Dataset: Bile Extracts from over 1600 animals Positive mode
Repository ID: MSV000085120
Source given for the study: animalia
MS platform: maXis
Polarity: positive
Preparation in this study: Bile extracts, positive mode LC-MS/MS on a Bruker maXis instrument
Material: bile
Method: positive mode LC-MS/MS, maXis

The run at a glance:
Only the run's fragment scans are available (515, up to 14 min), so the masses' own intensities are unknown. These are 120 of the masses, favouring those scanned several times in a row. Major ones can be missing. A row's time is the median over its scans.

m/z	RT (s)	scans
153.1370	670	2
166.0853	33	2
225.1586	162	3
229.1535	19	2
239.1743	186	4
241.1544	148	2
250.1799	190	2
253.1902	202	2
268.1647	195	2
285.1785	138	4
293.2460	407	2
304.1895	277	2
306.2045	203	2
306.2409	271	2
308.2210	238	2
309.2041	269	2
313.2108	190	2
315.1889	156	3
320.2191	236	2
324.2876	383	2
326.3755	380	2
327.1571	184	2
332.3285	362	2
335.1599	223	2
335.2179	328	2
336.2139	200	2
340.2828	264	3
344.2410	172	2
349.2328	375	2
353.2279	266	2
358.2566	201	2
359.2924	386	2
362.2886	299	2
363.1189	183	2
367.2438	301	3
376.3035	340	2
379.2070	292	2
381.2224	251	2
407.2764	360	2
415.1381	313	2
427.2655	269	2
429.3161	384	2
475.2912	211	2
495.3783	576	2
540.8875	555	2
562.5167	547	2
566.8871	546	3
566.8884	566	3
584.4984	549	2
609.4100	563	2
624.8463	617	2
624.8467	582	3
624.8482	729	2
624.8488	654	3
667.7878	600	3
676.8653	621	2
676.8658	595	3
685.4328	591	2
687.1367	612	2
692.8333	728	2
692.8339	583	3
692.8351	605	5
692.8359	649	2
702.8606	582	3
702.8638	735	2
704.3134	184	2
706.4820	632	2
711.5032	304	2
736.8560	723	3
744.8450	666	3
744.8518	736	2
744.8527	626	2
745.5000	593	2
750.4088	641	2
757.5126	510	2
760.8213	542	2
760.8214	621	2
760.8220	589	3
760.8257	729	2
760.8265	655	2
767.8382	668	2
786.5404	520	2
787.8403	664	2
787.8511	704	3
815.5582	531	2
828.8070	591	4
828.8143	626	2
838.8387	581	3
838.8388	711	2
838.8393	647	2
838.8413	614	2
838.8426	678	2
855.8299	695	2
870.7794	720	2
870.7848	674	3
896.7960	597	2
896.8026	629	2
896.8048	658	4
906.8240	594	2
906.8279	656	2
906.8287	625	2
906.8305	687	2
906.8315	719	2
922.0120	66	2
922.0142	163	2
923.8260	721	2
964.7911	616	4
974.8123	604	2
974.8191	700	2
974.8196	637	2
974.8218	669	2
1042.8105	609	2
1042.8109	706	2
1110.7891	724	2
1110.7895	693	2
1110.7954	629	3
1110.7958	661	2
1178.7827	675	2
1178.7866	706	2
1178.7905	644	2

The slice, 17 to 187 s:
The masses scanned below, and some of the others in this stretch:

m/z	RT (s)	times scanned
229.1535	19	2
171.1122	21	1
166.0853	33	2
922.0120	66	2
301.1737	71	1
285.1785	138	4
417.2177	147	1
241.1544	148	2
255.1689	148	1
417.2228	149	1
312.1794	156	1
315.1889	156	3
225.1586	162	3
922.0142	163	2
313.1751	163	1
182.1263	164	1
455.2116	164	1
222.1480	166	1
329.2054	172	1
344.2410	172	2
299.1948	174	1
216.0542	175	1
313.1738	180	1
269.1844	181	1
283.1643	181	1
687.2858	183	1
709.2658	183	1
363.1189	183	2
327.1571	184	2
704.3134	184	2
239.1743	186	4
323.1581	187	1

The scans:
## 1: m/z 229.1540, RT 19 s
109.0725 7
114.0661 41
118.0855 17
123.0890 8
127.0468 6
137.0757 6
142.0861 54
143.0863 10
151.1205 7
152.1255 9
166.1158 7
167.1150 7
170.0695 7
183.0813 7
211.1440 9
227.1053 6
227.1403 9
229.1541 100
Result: [M+H]+ of C11H20N2O3; best candidate, uncertain: Tmap, CC(C(=O)N1CCCC1C(=O)[O-])[N+](C)(C)C. A better scan would help confirm this. Confidence 0.67.
Peak assignments: 229.1541 C11H21N2O3+ precursor; 211.1440 C11H19N2O2+ (loss of H2O); 151.1205 C9H15N2+ (loss of C2H6O3); 142.0861 C7H12NO2+ (loss of C4H9NO); 118.0855 C5H12NO2+
Candidates for C11H20N2O3 [M+H]+, with the chance of each: Tmap, CC(C(=O)N1CCCC1C(=O)[O-])[N+](C)(C)C, p=0.67; something else, p=0.33

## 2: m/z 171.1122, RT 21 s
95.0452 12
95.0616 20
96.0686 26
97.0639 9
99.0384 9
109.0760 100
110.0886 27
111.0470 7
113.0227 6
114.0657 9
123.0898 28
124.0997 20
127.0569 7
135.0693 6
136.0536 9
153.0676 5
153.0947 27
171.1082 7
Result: Likely formula C8H14N2O2 ([M+H]+, ion C8H15N2O2+). Confidence 0.76.
Peak assignments: 123.0898 C7H11N2+ (loss of CH4O2); 109.0760 C6H9N2+ (loss of C2H6O2); 97.0639 C6H9O+ (loss of C2H6N2O)

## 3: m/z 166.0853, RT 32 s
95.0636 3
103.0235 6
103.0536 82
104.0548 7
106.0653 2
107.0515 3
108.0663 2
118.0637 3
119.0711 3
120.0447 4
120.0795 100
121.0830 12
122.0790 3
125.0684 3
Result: Phenylalanine, NC(Cc1ccccc1)C(=O)O; C9H11NO2, [M+H]+. No standard was run. Confidence 0.91. Likely class: Carboxylic acids and derivatives.
Peak assignments: 120.0795 C8H10N+ phenylalanine immonium; 120.0447 C7H6NO+ (loss of C2H6O); 103.0536 C8H7+ (loss of CH5NO2)
Candidates for C9H11NO2 [M+H]+, with the chance of each: Phenylalanine, NC(Cc1ccccc1)C(=O)O, p=0.91; something else, p=0.09

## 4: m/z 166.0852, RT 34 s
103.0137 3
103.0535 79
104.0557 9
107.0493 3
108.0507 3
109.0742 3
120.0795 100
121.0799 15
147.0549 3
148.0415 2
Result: Phenylalanine, NC(Cc1ccccc1)C(=O)O; C9H11NO2, [M+H]+. No standard was run. Confidence 0.91. Likely class: Carboxylic acids and derivatives.
Peak assignments: 120.0795 C8H10N+ phenylalanine immonium; 103.0535 C8H7+ (loss of CH5NO2)
Candidates for C9H11NO2 [M+H]+, with the chance of each: Phenylalanine, NC(Cc1ccccc1)C(=O)O, p=0.91; something else, p=0.09

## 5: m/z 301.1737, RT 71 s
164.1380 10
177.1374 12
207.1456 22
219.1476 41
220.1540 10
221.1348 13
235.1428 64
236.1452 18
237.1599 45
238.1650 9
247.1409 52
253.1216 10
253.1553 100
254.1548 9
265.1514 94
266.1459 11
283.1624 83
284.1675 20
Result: Precursor loses H2O to 283.1624, 2 H2O to 265.1514, 3 H2O to 247.1409. Formula candidates: C14H25N2O5+ 0.81. If right, neutral C14H24N2O5, [M+H]+. Under C14H25N2O5+: assigned ions: 283.1624 C14H23N2O4+, 265.1514 C14H21N2O3+, 253.1553 C13H21N2O3+, 247.1409 C14H19N2O2+, 237.1599 C13H21N2O2+, 235.1428 C13H19N2O2+, 221.1348 C10H21O5+, 220.1540 C10H22NO4+, 219.1476 C13H19N2O+, 177.1374 C11H17N2+.

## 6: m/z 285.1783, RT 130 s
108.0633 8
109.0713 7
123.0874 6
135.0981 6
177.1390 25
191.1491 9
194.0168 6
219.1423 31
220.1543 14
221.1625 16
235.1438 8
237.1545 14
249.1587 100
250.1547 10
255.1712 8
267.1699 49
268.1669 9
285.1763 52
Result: Likely formula C14H24N2O4 ([M+H]+, ion C14H25N2O4+). Confidence 0.91.
Peak assignments: 285.1763 C14H25N2O4+ precursor; 267.1699 C14H23N2O3+ (loss of H2O); 249.1587 C14H21N2O2+ (loss of 2 H2O); 235.1438 C13H19N2O2+; 221.1625 C13H21N2O+ (loss of CH2O2 + H2O); 220.1543 C10H22NO4+ (loss of C4H3N); 177.1390 C11H17N2+; 108.0633 C3H10NO3+
Candidates for C14H24N2O4 [M+H]+, with the chance of each: CC(C)(C)CCc1cn2c(n1)C(O)C(O)C(O)C2CO, p=0.16; CCCCCCc1cnc(C(O)C(O)C(O)CO)cn1 (in silico), p=0.03; something else, p=0.81

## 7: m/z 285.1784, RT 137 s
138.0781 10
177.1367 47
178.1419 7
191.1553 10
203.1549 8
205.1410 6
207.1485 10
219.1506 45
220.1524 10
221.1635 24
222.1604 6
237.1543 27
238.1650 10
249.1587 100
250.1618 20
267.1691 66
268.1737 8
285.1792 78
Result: Likely formula C14H24N2O4 ([M+H]+, ion C14H25N2O4+). Confidence 0.91.
Peak assignments: 285.1792 C14H25N2O4+ precursor; 267.1691 C14H23N2O3+ (loss of H2O); 249.1587 C14H21N2O2+ (loss of 2 H2O); 221.1635 C13H21N2O+ (loss of CH2O2 + H2O); 207.1485 C12H19N2O+ (loss of C2H6O3); 205.1410 C10H21O4+ (loss of C4H4N2); 177.1367 C11H17N2+
Candidates for C14H24N2O4 [M+H]+, with the chance of each: CC(C)(C)CCc1cn2c(n1)C(O)C(O)C(O)C2CO, p=0.16; CCCCCCc1cnc(C(O)C(O)C(O)CO)cn1 (in silico), p=0.03; something else, p=0.81

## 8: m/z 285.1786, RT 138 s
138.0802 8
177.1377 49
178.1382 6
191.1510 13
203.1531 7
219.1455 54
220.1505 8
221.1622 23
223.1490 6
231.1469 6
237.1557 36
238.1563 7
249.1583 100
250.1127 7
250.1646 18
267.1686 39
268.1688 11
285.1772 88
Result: Likely formula C14H24N2O4 ([M+H]+, ion C14H25N2O4+). Confidence 0.91.
Peak assignments: 285.1772 C14H25N2O4+ precursor; 267.1686 C14H23N2O3+ (loss of H2O); 249.1583 C14H21N2O2+ (loss of 2 H2O); 237.1557 C13H21N2O2+ (loss of CH4O2); 231.1469 C14H19N2O+ (loss of 3 H2O); 221.1622 C13H21N2O+ (loss of CH2O2 + H2O); 203.1531 C13H19N2+; 177.1377 C11H17N2+
Candidates for C14H24N2O4 [M+H]+, with the chance of each: CC(C)(C)CCc1cn2c(n1)C(O)C(O)C(O)C2CO, p=0.16; CCCCCCc1cnc(C(O)C(O)C(O)CO)cn1 (in silico), p=0.03; something else, p=0.81

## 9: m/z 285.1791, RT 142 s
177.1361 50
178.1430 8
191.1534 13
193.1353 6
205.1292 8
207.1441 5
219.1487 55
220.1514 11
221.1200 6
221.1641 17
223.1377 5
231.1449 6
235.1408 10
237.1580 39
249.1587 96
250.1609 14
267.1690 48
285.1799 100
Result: Likely formula C14H24N2O4 ([M+H]+, ion C14H25N2O4+). Confidence 0.91.
Peak assignments: 285.1799 C14H25N2O4+ precursor; 267.1690 C14H23N2O3+ (loss of H2O); 249.1587 C14H21N2O2+ (loss of 2 H2O); 237.1580 C13H21N2O2+ (loss of CH4O2); 235.1408 C13H19N2O2+; 221.1641 C13H21N2O+ (loss of CH2O2 + H2O); 219.1487 C13H19N2O+; 191.1534 C12H19N2+ (loss of C2H6O4); 178.1430 C8H20NO3+; 177.1361 C11H17N2+
Candidates for C14H24N2O4 [M+H]+, with the chance of each: CC(C)(C)CCc1cn2c(n1)C(O)C(O)C(O)C2CO, p=0.16; CCCCCCc1cnc(C(O)C(O)C(O)CO)cn1 (in silico), p=0.03; something else, p=0.81

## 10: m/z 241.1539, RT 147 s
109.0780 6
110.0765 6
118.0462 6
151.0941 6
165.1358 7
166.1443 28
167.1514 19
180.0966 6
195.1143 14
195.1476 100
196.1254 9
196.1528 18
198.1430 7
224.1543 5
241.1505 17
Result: Precursor loses CH2O2 to 195.1476, C2H2O3 to 167.1514. Formula candidates: C12H21N2O3+ 0.67. If right, neutral C12H20N2O3, [M+H]+. Under C12H21N2O3+: assigned product ions: 195.1476 C11H19N2O+, 167.1514 C10H19N2+, 165.1358 C10H17N2+.

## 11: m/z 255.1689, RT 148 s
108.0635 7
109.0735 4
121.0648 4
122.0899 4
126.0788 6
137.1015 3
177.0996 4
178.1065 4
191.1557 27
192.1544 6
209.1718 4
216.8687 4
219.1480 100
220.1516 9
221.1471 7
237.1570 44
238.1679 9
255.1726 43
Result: Precursor loses H2O to 237.1570, 2 H2O to 219.1480. Formula candidates: C13H23N2O3+ 0.88. If right, neutral C13H22N2O3, [M+H]+. Under C13H23N2O3+: peaks explained: 237.1570 C13H21N2O2+, 219.1480 C13H19N2O+, 108.0635 C3H10NO3+.

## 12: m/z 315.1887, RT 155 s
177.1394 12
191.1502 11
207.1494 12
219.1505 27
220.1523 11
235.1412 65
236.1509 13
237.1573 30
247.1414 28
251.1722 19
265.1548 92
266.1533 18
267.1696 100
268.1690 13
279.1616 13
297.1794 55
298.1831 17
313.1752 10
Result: Precursor loses CH2O2 + H2O to 251.1722. Formula candidates: C15H27N2O5+ 0.52. If right, neutral C15H26N2O5, [M+H]+. Under C15H27N2O5+: assigned ions: 297.1794 C15H25N2O4+, 267.1696 C14H23N2O3+, 265.1548 C14H21N2O3+, 251.1722 C14H23N2O2+, 247.1414 C14H19N2O2+, 237.1573 C13H21N2O2+, 235.1412 C13H19N2O2+, 207.1494 C12H19N2O+.

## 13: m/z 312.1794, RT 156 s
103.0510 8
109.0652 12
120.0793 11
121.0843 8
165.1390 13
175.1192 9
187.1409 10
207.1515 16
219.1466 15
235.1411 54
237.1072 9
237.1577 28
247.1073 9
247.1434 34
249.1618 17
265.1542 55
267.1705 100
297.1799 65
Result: Small ions: 165.1390 C10H17N2+, 121.0843 C5H13O3+, 109.0652 C7H9O+.

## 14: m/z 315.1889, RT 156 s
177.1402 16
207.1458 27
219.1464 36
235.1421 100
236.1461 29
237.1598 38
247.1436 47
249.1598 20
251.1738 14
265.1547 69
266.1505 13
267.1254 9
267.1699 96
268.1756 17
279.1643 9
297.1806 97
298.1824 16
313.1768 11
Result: Precursor loses CH2O2 + H2O to 251.1738. Formula candidates: C15H27N2O5+ 0.52. If right, neutral C15H26N2O5, [M+H]+. Under C15H27N2O5+: peaks explained: 297.1806 C15H25N2O4+, 267.1699 C14H23N2O3+, 265.1547 C14H21N2O3+, 251.1738 C14H23N2O2+, 249.1598 C14H21N2O2+, 247.1436 C14H19N2O2+, 237.1598 C13H21N2O2+, 235.1421 C13H19N2O2+, 219.1464 C13H19N2O+.

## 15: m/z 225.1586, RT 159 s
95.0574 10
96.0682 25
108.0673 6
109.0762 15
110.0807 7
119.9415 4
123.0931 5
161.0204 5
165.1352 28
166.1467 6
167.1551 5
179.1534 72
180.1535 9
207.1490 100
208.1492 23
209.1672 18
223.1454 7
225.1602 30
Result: Precursor loses CH2O2 to 179.1534. Formula candidates: C12H21N2O2+ 0.95. If right, neutral C12H20N2O2, [M+H]+. Under C12H21N2O2+: assigned ions: 207.1490 C12H19N2O+, 179.1534 C11H19N2+, 109.0762 C6H9N2+.

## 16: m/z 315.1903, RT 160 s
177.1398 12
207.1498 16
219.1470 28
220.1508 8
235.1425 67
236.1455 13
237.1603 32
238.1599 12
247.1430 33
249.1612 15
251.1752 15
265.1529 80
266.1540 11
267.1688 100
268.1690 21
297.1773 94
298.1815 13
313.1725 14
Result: Ion formula probably C15H27N2O5+. This ion alone may not settle the call. Confidence 0.74.
Peak assignments: 297.1773 C15H25N2O4+ (loss of H2O); 267.1688 C14H23N2O3+ (loss of CH4O2); 265.1529 C14H21N2O3+; 251.1752 C14H23N2O2+ (loss of CH2O2 + H2O); 247.1430 C14H19N2O2+; 237.1603 C13H21N2O2+ (loss of C2H6O3); 235.1425 C13H19N2O2+; 219.1470 C13H19N2O+

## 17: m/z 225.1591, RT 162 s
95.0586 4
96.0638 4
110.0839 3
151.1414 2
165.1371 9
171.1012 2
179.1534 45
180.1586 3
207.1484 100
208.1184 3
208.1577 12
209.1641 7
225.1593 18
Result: Likely formula C12H20N2O2 ([M+H]+, ion C12H21N2O2+). Confidence 0.95. Likely class: Fatty Acyls.
Peak assignments: 225.1593 C12H21N2O2+ precursor; 207.1484 C12H19N2O+ (loss of H2O); 179.1534 C11H19N2+ (loss of CH2O2); 165.1371 C10H17N2+ (loss of C2H4O2)
Candidates for C12H20N2O2 [M+H]+, with the chance of each: 8-(1-methylimidazol-2-yl)octanoic acid, Cn1ccnc1CCCCCCCC(=O)O, p=0.50; something else, p=0.50

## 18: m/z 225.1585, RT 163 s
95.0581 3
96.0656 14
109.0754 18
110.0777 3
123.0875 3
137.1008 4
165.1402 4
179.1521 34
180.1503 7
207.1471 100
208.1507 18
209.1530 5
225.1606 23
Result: Likely formula C12H20N2O2 ([M+H]+, ion C12H21N2O2+). Confidence 0.98. Likely class: Fatty Acyls.
Peak assignments: 225.1606 C12H21N2O2+ precursor; 207.1471 C12H19N2O+ (loss of H2O); 179.1521 C11H19N2+ (loss of CH2O2); 109.0754 C6H9N2+
Candidates for C12H20N2O2 [M+H]+, with the chance of each: 8-(1-methylimidazol-2-yl)octanoic acid, Cn1ccnc1CCCCCCCC(=O)O, p=0.50; something else, p=0.50

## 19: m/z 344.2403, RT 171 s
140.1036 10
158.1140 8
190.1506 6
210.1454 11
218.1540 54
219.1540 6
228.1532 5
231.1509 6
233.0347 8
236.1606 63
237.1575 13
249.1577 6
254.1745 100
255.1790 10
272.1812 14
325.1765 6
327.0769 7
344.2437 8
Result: Formula candidates: C18H34NO5+ 0.63. If right, neutral C18H33NO5, [M+H]+. Under C18H34NO5+: assigned ions: 272.1812 C14H26NO4+, 254.1745 C14H24NO3+, 210.1454 C12H20NO2+.

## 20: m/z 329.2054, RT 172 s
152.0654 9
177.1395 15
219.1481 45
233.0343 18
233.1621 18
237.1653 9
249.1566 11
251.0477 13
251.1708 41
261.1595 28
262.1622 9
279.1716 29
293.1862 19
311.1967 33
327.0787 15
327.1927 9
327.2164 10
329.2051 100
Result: Ion formula probably C16H29N2O5+. This ion alone may not settle the call. Confidence 0.61.
Peak assignments: 329.2051 C16H29N2O5+ precursor; 311.1967 C16H27N2O4+ (loss of H2O); 293.1862 C16H25N2O3+ (loss of 2 H2O); 261.1595 C15H21N2O2+; 249.1566 C14H21N2O2+; 233.1621 C14H21N2O+; 219.1481 C13H19N2O+

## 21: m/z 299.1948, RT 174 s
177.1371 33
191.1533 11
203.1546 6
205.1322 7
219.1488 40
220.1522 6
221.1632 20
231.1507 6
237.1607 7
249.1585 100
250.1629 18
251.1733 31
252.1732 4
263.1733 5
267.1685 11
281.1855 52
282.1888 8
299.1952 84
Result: Ion formula probably C15H27N2O4+. This ion alone may not settle the call. Confidence 0.53.
Peak assignments: 299.1952 C15H27N2O4+ precursor; 281.1855 C15H25N2O3+ (loss of H2O); 267.1685 C14H23N2O3+ (loss of CH4O); 263.1733 C15H23N2O2+ (loss of 2 H2O); 251.1733 C14H23N2O2+ (loss of CH4O2); 249.1585 C14H21N2O2+; 221.1632 C13H21N2O+ (loss of C2H6O3); 219.1488 C13H19N2O+; 205.1322 C12H17N2O+; 203.1546 C13H19N2+; 191.1533 C12H19N2+; 177.1371 C11H17N2+

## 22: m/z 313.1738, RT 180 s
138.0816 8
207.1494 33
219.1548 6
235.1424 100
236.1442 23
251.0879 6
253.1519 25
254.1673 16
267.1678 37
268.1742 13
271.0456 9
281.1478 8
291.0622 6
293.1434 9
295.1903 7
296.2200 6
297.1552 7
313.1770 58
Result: Precursor loses CH2O2 to 267.1678, C2H4O2 to 253.1519. Formula candidates: C15H25N2O5+ 0.55. If right, neutral C15H24N2O5, [M+H]+. Under C15H25N2O5+: fragment formulas: 281.1478 C14H21N2O4+, 267.1678 C14H23N2O3+, 253.1519 C13H21N2O3+, 235.1424 C13H19N2O2+, 207.1494 C12H19N2O+.

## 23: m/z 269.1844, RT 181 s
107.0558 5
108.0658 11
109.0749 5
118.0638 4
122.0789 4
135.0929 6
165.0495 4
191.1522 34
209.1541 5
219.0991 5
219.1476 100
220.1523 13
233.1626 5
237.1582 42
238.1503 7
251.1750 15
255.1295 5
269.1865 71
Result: Likely formula C14H24N2O3 ([M+H]+, ion C14H25N2O3+). Confidence 0.72.
Peak assignments: 269.1865 C14H25N2O3+ precursor; 251.1750 C14H23N2O2+ (loss of H2O); 237.1582 C13H21N2O2+ (loss of CH4O); 233.1626 C14H21N2O+ (loss of 2 H2O); 219.1476 C13H19N2O+; 209.1541 C13H21O2+ (loss of CH4N2O); 191.1522 C12H19N2+ (loss of C2H6O3); 122.0789 C4H12NO3+; 118.0638 C8H8N+; 109.0749 C6H9N2+; 108.0658 C3H10NO3+

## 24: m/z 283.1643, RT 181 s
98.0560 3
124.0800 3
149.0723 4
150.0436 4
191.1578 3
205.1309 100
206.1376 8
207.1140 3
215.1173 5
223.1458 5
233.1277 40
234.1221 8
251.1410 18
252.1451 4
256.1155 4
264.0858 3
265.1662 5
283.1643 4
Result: Ion formula probably C14H23N2O4+. Confidence 0.56.
Peak assignments: 283.1643 C14H23N2O4+ precursor; 233.1277 C13H17N2O2+; 215.1173 C13H15N2O+; 206.1376 C9H20NO4+ (loss of C5H3N); 205.1309 C12H17N2O+ (loss of C2H6O3)

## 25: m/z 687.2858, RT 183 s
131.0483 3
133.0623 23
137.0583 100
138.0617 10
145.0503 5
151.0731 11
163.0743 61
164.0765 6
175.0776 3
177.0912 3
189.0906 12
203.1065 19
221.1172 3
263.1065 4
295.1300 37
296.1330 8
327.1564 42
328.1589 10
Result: C32H46O16, seen as [M+H]+. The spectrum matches Secoisolariciresinol diglucoside, COc1cc(CC(COC2OC(CO)C(O)C(O)C2O)C(COC2OC(CO)C(O)C(O)C2O)Cc2ccc(O)c(OC)c2)ccc1O (MSI level 2). No standard was run, so an isomer is possible. Belongs to Lignans, neolignans and related compounds / Lignan glycosides.
Peak assignments: 327.1564 C20H23O4+; 295.1300 C19H19O3+; 221.1172 C13H17O3+; 203.1065 C13H15O2+; 189.0906 C12H13O2+; 163.0743 C10H11O2+; 151.0731 C9H11O2+; 137.0583 C8H9O2+; 133.0623 C9H9O+

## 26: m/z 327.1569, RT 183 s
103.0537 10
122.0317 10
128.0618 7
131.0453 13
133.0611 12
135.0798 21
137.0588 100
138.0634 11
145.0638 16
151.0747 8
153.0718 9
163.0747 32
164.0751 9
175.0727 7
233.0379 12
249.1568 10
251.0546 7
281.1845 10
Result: Composition C20H23O4+; not identified further. Confidence 0.99.
Peak assignments: 175.0727 C11H11O2+; 163.0747 C10H11O2+; 151.0747 C9H11O2+; 145.0638 C10H9O+; 137.0588 C8H9O2+; 135.0798 C9H11O+; 103.0537 C8H7+

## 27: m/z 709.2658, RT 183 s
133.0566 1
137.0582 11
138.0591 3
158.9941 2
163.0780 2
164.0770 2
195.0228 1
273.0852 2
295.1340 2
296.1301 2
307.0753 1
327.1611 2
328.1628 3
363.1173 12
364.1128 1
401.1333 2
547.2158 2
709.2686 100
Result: Appears at about the same time as scan 25, and together they fit one molecule, C32H46O16, as [M+H]+ there and [M+Na]+ here. The ion is then C32H46NaO16+.
Peak assignments: 709.2686 C32H46NaO16+ precursor; 327.1611 C13H27O9+; 295.1340 C12H23O8+; 273.0852 C17H14NaO2+; 137.0582 C8H9O2+

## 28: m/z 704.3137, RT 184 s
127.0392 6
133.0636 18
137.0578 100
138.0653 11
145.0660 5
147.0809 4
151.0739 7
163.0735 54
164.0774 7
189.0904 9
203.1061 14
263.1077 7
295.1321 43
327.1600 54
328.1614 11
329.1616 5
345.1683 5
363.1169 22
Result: Appears at about the same time as scan 25, and the two masses fit one molecule, C32H46O16, as [M+H]+ there and [M+NH4]+ here. So this ion is probably C32H50NO16+.
Peak assignments: 345.1683 C20H25O5+; 295.1321 C19H19O3+; 203.1061 C13H15O2+; 189.0904 C12H13O2+; 163.0735 C10H11O2+; 151.0739 C9H11O2+; 147.0809 C10H11O+; 137.0578 C8H9O2+; 133.0636 C9H9O+; 127.0392 C6H7O3+

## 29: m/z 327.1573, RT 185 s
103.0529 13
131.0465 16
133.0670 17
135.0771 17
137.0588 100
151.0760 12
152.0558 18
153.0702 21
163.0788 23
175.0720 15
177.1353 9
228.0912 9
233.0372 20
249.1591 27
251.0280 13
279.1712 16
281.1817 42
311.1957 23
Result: Composition C20H23O4+; not identified further. Some main peaks are unassigned, so the spectrum may be mixed.

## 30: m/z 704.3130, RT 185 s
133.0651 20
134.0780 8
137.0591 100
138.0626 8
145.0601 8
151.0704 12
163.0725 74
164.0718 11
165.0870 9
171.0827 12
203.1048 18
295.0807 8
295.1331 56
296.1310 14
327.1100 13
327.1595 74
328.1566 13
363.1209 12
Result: Comes out with scan 25, and the two masses fit one molecule, C32H46O16, as [M+H]+ there and [M+NH4]+ here. That would make the ion C32H50NO16+.
Peak assignments: 363.1209 C22H19O5+; 328.1566 C12H26NO9+; 296.1310 C11H22NO8+; 295.0807 C14H15O7+; 203.1048 C13H15O2+; 137.0591 C8H9O2+; 133.0651 C9H9O+

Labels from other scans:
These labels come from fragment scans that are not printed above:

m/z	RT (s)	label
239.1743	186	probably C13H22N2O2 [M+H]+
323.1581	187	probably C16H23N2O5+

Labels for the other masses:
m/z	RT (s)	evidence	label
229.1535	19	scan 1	tentatively Tmap, C11H20N2O3 [M+H]+
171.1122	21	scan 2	probably C8H14N2O2 [M+H]+
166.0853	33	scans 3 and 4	Phenylalanine, C9H11NO2 [M+H]+
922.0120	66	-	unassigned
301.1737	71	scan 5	unassigned
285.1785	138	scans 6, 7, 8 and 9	probably C14H24N2O4 [M+H]+
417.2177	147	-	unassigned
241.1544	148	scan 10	unassigned
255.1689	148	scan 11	unassigned
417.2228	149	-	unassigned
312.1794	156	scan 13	unassigned
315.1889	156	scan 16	tentatively C15H27N2O5+
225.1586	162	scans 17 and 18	probably C12H20N2O2 [M+H]+
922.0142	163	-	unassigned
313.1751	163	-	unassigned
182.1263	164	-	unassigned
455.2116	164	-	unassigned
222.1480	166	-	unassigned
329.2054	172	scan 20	tentatively C16H29N2O5+
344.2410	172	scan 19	unassigned
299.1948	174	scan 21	tentatively C15H27N2O4+
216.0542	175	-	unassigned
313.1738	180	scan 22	unassigned
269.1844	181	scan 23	probably C14H24N2O3 [M+H]+
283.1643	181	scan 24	tentatively C14H23N2O4+
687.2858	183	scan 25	putatively Secoisolariciresinol diglucoside or an isomer, C32H46O16 [M+H]+
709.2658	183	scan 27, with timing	probably [M+Na]+ of the molecule that gives 687.2858 (putatively Secoisolariciresinol diglucoside or an isomer)
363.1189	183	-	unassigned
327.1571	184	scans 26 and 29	C20H23O4+
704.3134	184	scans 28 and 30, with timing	probably [M+NH4]+ of the molecule that gives 687.2858 (putatively Secoisolariciresinol diglucoside or an isomer)

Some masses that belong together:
- At 183 s, 3 masses probably come from one molecule, putatively Secoisolariciresinol diglucoside or an isomer (C32H46O16): 687.2858 [M+H]+, 709.2658 [M+Na]+ and 704.3134 [M+NH4]+.